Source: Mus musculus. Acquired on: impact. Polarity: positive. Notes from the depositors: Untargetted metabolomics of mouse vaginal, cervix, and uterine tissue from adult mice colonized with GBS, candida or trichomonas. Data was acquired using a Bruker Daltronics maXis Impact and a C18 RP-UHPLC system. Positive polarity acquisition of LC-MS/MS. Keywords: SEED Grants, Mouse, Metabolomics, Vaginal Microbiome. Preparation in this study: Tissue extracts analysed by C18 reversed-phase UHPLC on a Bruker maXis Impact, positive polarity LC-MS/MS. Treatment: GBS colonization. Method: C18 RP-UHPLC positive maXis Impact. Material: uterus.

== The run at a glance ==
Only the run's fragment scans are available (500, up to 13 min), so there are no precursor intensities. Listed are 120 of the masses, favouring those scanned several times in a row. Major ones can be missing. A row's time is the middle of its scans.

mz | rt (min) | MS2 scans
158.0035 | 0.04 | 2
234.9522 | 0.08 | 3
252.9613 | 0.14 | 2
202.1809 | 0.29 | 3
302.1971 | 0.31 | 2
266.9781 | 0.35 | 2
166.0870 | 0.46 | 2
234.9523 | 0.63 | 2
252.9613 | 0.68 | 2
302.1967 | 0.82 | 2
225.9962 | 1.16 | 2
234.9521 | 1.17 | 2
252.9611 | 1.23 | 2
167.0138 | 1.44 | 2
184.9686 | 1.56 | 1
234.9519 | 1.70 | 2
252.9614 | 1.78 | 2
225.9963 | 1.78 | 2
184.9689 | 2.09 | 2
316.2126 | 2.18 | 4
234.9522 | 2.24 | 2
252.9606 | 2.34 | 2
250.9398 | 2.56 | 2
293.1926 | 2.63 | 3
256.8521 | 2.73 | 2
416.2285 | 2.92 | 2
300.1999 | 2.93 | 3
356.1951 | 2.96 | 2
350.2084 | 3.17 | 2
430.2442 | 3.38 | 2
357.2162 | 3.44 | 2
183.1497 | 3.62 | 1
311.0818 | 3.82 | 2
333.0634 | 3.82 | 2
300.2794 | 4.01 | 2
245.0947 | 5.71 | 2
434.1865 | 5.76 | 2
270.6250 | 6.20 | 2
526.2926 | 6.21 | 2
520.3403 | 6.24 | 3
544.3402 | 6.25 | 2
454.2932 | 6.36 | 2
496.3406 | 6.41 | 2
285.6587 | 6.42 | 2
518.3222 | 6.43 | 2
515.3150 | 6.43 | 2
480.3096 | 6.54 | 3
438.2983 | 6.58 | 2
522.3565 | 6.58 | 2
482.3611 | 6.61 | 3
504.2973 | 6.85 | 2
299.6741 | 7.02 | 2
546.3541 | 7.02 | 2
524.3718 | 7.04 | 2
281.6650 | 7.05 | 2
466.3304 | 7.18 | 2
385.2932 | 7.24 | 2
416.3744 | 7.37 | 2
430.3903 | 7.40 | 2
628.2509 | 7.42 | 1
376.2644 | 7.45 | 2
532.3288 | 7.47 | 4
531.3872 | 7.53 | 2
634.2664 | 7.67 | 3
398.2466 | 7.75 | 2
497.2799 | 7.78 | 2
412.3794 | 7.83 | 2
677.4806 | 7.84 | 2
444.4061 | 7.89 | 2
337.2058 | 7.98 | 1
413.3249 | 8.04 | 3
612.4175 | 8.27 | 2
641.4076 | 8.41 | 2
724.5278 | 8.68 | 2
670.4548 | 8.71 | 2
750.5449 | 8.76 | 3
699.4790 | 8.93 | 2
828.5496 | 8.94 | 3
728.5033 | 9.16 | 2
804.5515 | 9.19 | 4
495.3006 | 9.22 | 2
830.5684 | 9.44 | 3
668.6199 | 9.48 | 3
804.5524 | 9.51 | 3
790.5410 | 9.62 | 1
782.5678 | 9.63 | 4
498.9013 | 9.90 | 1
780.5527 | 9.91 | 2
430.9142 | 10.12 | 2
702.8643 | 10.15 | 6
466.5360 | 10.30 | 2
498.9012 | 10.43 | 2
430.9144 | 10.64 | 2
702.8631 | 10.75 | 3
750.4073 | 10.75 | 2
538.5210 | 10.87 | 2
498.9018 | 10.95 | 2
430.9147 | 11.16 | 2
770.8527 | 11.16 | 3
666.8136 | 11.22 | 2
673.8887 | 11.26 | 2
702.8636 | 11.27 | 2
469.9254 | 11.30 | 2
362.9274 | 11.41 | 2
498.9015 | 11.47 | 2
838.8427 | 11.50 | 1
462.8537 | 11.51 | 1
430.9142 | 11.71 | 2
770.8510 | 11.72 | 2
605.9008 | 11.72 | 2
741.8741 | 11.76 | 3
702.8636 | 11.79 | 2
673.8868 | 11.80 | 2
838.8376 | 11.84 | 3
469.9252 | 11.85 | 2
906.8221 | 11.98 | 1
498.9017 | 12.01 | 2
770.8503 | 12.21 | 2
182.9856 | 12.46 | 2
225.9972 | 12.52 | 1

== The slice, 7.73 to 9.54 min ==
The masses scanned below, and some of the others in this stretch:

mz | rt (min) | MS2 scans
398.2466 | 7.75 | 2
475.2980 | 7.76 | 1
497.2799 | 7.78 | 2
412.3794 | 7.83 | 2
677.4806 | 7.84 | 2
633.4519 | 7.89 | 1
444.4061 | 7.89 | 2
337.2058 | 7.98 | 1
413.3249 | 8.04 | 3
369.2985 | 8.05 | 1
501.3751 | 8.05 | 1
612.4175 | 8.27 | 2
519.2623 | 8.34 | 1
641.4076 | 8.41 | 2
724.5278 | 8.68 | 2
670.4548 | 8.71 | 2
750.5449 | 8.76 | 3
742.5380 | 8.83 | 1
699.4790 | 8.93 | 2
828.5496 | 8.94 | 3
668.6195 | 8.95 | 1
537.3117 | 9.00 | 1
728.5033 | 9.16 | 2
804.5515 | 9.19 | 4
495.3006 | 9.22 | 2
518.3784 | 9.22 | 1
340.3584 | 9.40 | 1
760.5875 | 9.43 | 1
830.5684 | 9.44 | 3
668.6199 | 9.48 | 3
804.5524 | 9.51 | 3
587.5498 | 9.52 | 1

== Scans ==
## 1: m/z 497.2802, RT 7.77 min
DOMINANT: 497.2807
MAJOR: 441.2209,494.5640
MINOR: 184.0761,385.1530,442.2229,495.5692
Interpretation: Tentative composition C24H41N4O5S+. A better scan would help confirm this.

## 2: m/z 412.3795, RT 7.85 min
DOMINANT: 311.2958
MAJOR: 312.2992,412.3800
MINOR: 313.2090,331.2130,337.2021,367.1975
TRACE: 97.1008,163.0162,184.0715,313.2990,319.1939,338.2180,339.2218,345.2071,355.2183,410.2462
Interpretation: Candidate ion formulas, none certain: C25H50NO3+, score 0.35.

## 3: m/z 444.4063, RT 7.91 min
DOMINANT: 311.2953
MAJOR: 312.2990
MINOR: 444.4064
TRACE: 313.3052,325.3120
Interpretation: Tentative composition C26H54NO4+.
Possible structures for C26H54NO4 [M]+ (probability): CCCCCCCCCCCCCCCCCC(=O)OCC[N+](C)(C)CCOCCO (in silico): 0.11; not listed: 0.89
Peak formulas, by exact mass: m/z 311.2953 C20H39O2+; m/z 444.4064 C26H54NO4+ precursor

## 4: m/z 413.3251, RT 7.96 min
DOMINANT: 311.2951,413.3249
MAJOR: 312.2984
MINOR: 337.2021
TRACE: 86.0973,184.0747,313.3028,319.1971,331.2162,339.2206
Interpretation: Candidate ion formulas, none certain: C24H45O5+, score 0.18.

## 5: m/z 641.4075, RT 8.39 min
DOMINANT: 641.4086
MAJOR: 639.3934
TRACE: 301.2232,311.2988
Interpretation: Tentative composition C36H58NaO8+. A better scan would help confirm this.

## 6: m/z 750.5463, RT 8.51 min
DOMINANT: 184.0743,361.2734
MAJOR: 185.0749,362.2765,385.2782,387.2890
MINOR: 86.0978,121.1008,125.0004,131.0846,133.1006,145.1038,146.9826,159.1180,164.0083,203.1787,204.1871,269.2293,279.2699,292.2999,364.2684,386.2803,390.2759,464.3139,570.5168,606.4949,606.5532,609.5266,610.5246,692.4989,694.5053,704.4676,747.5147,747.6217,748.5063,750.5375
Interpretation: Ion formula C43H77NO7P+; adduct and structure open. Class: Glycerophospholipids.
Peak formulas, by exact mass: m/z 121.1008 C9H13+; m/z 125.0004 C2H6O4P+; m/z 159.1180 C12H15+; m/z 184.0743 C5H15NO4P+; m/z 279.2699 C19H35O+; m/z 292.2999 C20H38N+; m/z 361.2734 C23H37O3+; m/z 385.2782 C28H35N+•; m/z 387.2890 C25H39O3+; m/z 464.3139 C23H47NO6P+; m/z 609.5266 C41H69O3+; m/z 610.5246 C40H68NO3+; m/z 750.5375 C43H77NO7P+ precursor

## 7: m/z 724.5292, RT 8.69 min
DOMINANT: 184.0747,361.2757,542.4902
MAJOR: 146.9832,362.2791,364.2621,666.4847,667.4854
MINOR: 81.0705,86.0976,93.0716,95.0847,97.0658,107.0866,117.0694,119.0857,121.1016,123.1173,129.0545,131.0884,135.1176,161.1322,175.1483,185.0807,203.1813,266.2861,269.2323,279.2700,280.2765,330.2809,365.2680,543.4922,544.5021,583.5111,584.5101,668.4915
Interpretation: Ion formula C41H75NO7P+; adduct and structure open. Class: Glycerophospholipids.
Peak formulas, by exact mass: m/z 81.0705 C6H9+; m/z 86.0976 C5H12N+; m/z 97.0658 C6H9O+; m/z 107.0866 C8H11+; m/z 117.0694 C9H9+; m/z 119.0857 C9H11+; m/z 121.1016 C9H13+; m/z 123.1173 C9H15+; m/z 129.0545 C6H9O3+; m/z 135.1176 C10H15+; m/z 161.1322 C12H17+; m/z 175.1483 C13H19+; m/z 184.0747 C5H15NO4P+; m/z 266.2861 C18H36N+; m/z 279.2700 C19H35O+; m/z 330.2809 C22H36NO+; m/z 361.2757 C23H37O3+; m/z 364.2621 C18H39NO4P+; m/z 583.5111 C39H67O3+

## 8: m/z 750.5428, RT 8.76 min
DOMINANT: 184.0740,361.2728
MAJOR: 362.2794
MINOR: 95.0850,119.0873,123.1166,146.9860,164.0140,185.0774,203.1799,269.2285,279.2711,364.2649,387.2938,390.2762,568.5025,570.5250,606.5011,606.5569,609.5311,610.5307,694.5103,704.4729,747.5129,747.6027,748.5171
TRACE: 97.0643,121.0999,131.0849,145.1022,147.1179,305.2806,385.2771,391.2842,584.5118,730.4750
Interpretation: Ion formula C43H77NO7P+; adduct and structure open. Class: Glycerophospholipids. A better scan would help confirm this.
Peak formulas, by exact mass: m/z 95.0850 C7H11+; m/z 123.1166 C9H15+; m/z 184.0740 C5H15NO4P+; m/z 203.1799 C15H23+; m/z 269.2285 C20H29+; m/z 364.2649 C25H34NO+; m/z 387.2938 C28H37N+•; m/z 390.2762 C24H38O4+•; m/z 570.5250 C38H68NO2+

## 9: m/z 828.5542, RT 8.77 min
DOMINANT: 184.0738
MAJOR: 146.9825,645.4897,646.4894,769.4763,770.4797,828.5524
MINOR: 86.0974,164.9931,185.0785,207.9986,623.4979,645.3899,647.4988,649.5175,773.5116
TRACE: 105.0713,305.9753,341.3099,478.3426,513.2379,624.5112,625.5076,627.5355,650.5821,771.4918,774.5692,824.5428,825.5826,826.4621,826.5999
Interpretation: Tentative composition C46H80NNaO8P+.
Peak formulas, by exact mass: m/z 86.0974 C5H12N+; m/z 146.9825 C2H5NaO4P+; m/z 164.9931 C2H7NaO5P+; m/z 207.9986 C3H8NNaO6P+; m/z 645.3899 C35H59NaO7P+; m/z 770.4797 C42H70NNaO8P+; m/z 828.5524 C46H80NNaO8P+ precursor

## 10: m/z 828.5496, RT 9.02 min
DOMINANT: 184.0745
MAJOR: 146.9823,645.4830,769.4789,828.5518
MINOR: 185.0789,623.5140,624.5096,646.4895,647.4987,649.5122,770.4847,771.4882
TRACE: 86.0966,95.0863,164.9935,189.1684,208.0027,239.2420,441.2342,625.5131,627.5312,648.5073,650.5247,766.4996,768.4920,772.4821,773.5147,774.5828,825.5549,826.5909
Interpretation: Tentative composition C46H80NNaO8P+. Class: Glycerophospholipids.
Peak formulas, by exact mass: m/z 146.9823 C2H5NaO4P+; m/z 624.5096 C35H72NNaO4P+; m/z 769.4789 C43H71NaO8P+; m/z 828.5518 C46H80NNaO8P+ precursor

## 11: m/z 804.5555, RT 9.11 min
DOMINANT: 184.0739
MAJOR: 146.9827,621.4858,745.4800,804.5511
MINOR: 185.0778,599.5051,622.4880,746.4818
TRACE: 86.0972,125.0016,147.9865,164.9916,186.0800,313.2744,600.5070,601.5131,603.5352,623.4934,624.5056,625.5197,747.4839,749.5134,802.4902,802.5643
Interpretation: [M+H]+ of PC 38:7, C46H78NO8P.
Peak formulas, by exact mass: m/z 184.0739 C5H15NO4P+; m/z 599.5051 C39H67O4+; m/z 621.4858 C34H70O7P+; m/z 745.4800 C43H70O8P+; m/z 746.4818 C42H69NO8P+; m/z 804.5511 C46H79NO8P+ precursor

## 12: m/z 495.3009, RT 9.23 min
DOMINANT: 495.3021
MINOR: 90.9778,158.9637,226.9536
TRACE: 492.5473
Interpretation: Ion formula C29H45NaO3P+; adduct and structure open. This ion alone may not settle the call.

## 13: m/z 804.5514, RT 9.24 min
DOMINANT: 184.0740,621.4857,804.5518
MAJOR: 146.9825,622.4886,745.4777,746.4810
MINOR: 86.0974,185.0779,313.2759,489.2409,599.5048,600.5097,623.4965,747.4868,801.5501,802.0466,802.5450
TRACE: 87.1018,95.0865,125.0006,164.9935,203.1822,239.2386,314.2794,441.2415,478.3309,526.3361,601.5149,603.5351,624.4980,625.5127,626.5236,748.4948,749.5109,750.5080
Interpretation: Ion formula C44H80NNaO8P+; adduct and structure open. Class: Glycerophospholipids.
Peak formulas, by exact mass: m/z 86.0974 C5H12N+; m/z 146.9825 C2H5NaO4P+; m/z 313.2759 C19H37O3+; m/z 489.2409 C25H39NaO6P+; m/z 745.4777 C41H71NaO8P+; m/z 804.5518 C44H80NNaO8P+ precursor

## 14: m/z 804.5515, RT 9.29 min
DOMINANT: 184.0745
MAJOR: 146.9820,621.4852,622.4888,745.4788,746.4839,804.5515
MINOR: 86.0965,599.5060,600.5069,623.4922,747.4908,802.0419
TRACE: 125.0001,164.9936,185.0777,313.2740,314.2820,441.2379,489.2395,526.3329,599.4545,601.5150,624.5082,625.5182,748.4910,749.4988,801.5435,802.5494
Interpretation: Ion formula C44H80NNaO8P+; adduct and structure open. Class: Glycerophospholipids.
Peak formulas, by exact mass: m/z 86.0965 C5H12N+; m/z 146.9820 C2H5NaO4P+; m/z 745.4788 C41H71NaO8P+

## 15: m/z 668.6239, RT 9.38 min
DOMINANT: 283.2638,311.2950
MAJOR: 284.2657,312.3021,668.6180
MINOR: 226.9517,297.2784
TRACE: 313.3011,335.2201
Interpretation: Tentative composition C41H82NO5+.
Peak formulas, by exact mass: m/z 283.2638 C18H35O2+; m/z 311.2950 C20H39O2+; m/z 668.6180 C41H82NO5+ precursor

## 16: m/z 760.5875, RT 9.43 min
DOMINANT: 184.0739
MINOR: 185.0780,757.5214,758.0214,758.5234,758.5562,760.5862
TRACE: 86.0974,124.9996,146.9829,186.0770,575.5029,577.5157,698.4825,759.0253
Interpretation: [M+H]+ of PC 34:1, C42H82NO8P.
Peak formulas, by exact mass: m/z 184.0739 C5H15NO4P+; m/z 760.5862 C42H83NO8P+ precursor

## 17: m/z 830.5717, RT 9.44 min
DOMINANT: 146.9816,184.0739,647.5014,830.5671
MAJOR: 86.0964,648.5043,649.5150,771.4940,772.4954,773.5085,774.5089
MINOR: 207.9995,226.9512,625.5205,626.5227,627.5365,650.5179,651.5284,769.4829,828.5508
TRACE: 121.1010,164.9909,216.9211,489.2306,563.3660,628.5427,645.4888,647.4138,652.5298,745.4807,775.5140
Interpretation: Ion formula C46H82NNaO8P+; adduct and structure open. Class: Glycerophospholipids.
Peak formulas, by exact mass: m/z 86.0964 C5H12N+; m/z 121.1010 C9H13+; m/z 146.9816 C2H5NaO4P+; m/z 207.9995 C3H8NNaO6P+; m/z 745.4807 C41H71NaO8P+; m/z 771.4940 C43H73NaO8P+; m/z 773.5085 C43H75NaO8P+; m/z 774.5089 C42H74NNaO8P+; m/z 830.5671 C46H82NNaO8P+ precursor

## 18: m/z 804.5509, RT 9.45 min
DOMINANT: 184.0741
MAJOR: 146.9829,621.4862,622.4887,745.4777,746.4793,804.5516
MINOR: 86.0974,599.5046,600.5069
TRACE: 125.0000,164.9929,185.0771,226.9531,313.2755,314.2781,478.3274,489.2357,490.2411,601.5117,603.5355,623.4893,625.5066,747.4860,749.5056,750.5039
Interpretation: Elutes with scan 16, and the two masses fit one molecule, C42H82NO8P, as [M+H]+ there and [M+2Na-H]+ here. Without that clue: Ion formula C44H80NNaO8P+; adduct and structure open. Class: Glycerophospholipids.
Peak formulas, by exact mass: m/z 86.0974 C5H12N+; m/z 146.9829 C2H5NaO4P+; m/z 745.4777 C41H71NaO8P+; m/z 804.5516 C44H80NNaO8P+ precursor

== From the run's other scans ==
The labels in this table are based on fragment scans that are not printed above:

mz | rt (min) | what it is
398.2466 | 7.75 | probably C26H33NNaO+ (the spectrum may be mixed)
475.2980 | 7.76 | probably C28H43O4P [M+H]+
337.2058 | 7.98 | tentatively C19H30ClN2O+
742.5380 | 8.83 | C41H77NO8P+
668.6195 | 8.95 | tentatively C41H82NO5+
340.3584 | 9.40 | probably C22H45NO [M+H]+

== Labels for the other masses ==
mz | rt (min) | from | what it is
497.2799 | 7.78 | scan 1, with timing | tentatively C24H41N4O5S+, though it may just be [M+Na]+ of the molecule that gives 475.2980 (C28H43O4P)
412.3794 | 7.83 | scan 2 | unassigned
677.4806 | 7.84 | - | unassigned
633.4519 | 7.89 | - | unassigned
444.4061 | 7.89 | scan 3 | tentatively C26H54NO4+
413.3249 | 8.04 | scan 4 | unassigned
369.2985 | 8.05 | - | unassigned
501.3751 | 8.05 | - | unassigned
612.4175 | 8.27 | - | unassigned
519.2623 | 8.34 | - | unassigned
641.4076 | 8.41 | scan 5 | tentatively C36H58NaO8+
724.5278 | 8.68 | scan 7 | C41H75NO7P+
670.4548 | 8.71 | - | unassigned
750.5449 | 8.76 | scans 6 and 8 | C43H77NO7P+
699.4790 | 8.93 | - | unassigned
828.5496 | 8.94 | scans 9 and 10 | tentatively C46H80NNaO8P+
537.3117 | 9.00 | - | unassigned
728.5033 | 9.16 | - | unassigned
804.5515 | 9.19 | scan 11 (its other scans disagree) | PC 38:7, C46H78NO8P [M+H]+
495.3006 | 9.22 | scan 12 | probably C29H45NaO3P+
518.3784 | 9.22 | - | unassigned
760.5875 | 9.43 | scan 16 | PC 34:1, C42H82NO8P [M+H]+
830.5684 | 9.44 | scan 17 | C46H82NNaO8P+
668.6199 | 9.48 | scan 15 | tentatively C41H82NO5+
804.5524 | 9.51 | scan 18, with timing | C44H80NNaO8P+, though it may just be [M+2Na-H]+ of the molecule that gives 760.5875 (PC 34:1)
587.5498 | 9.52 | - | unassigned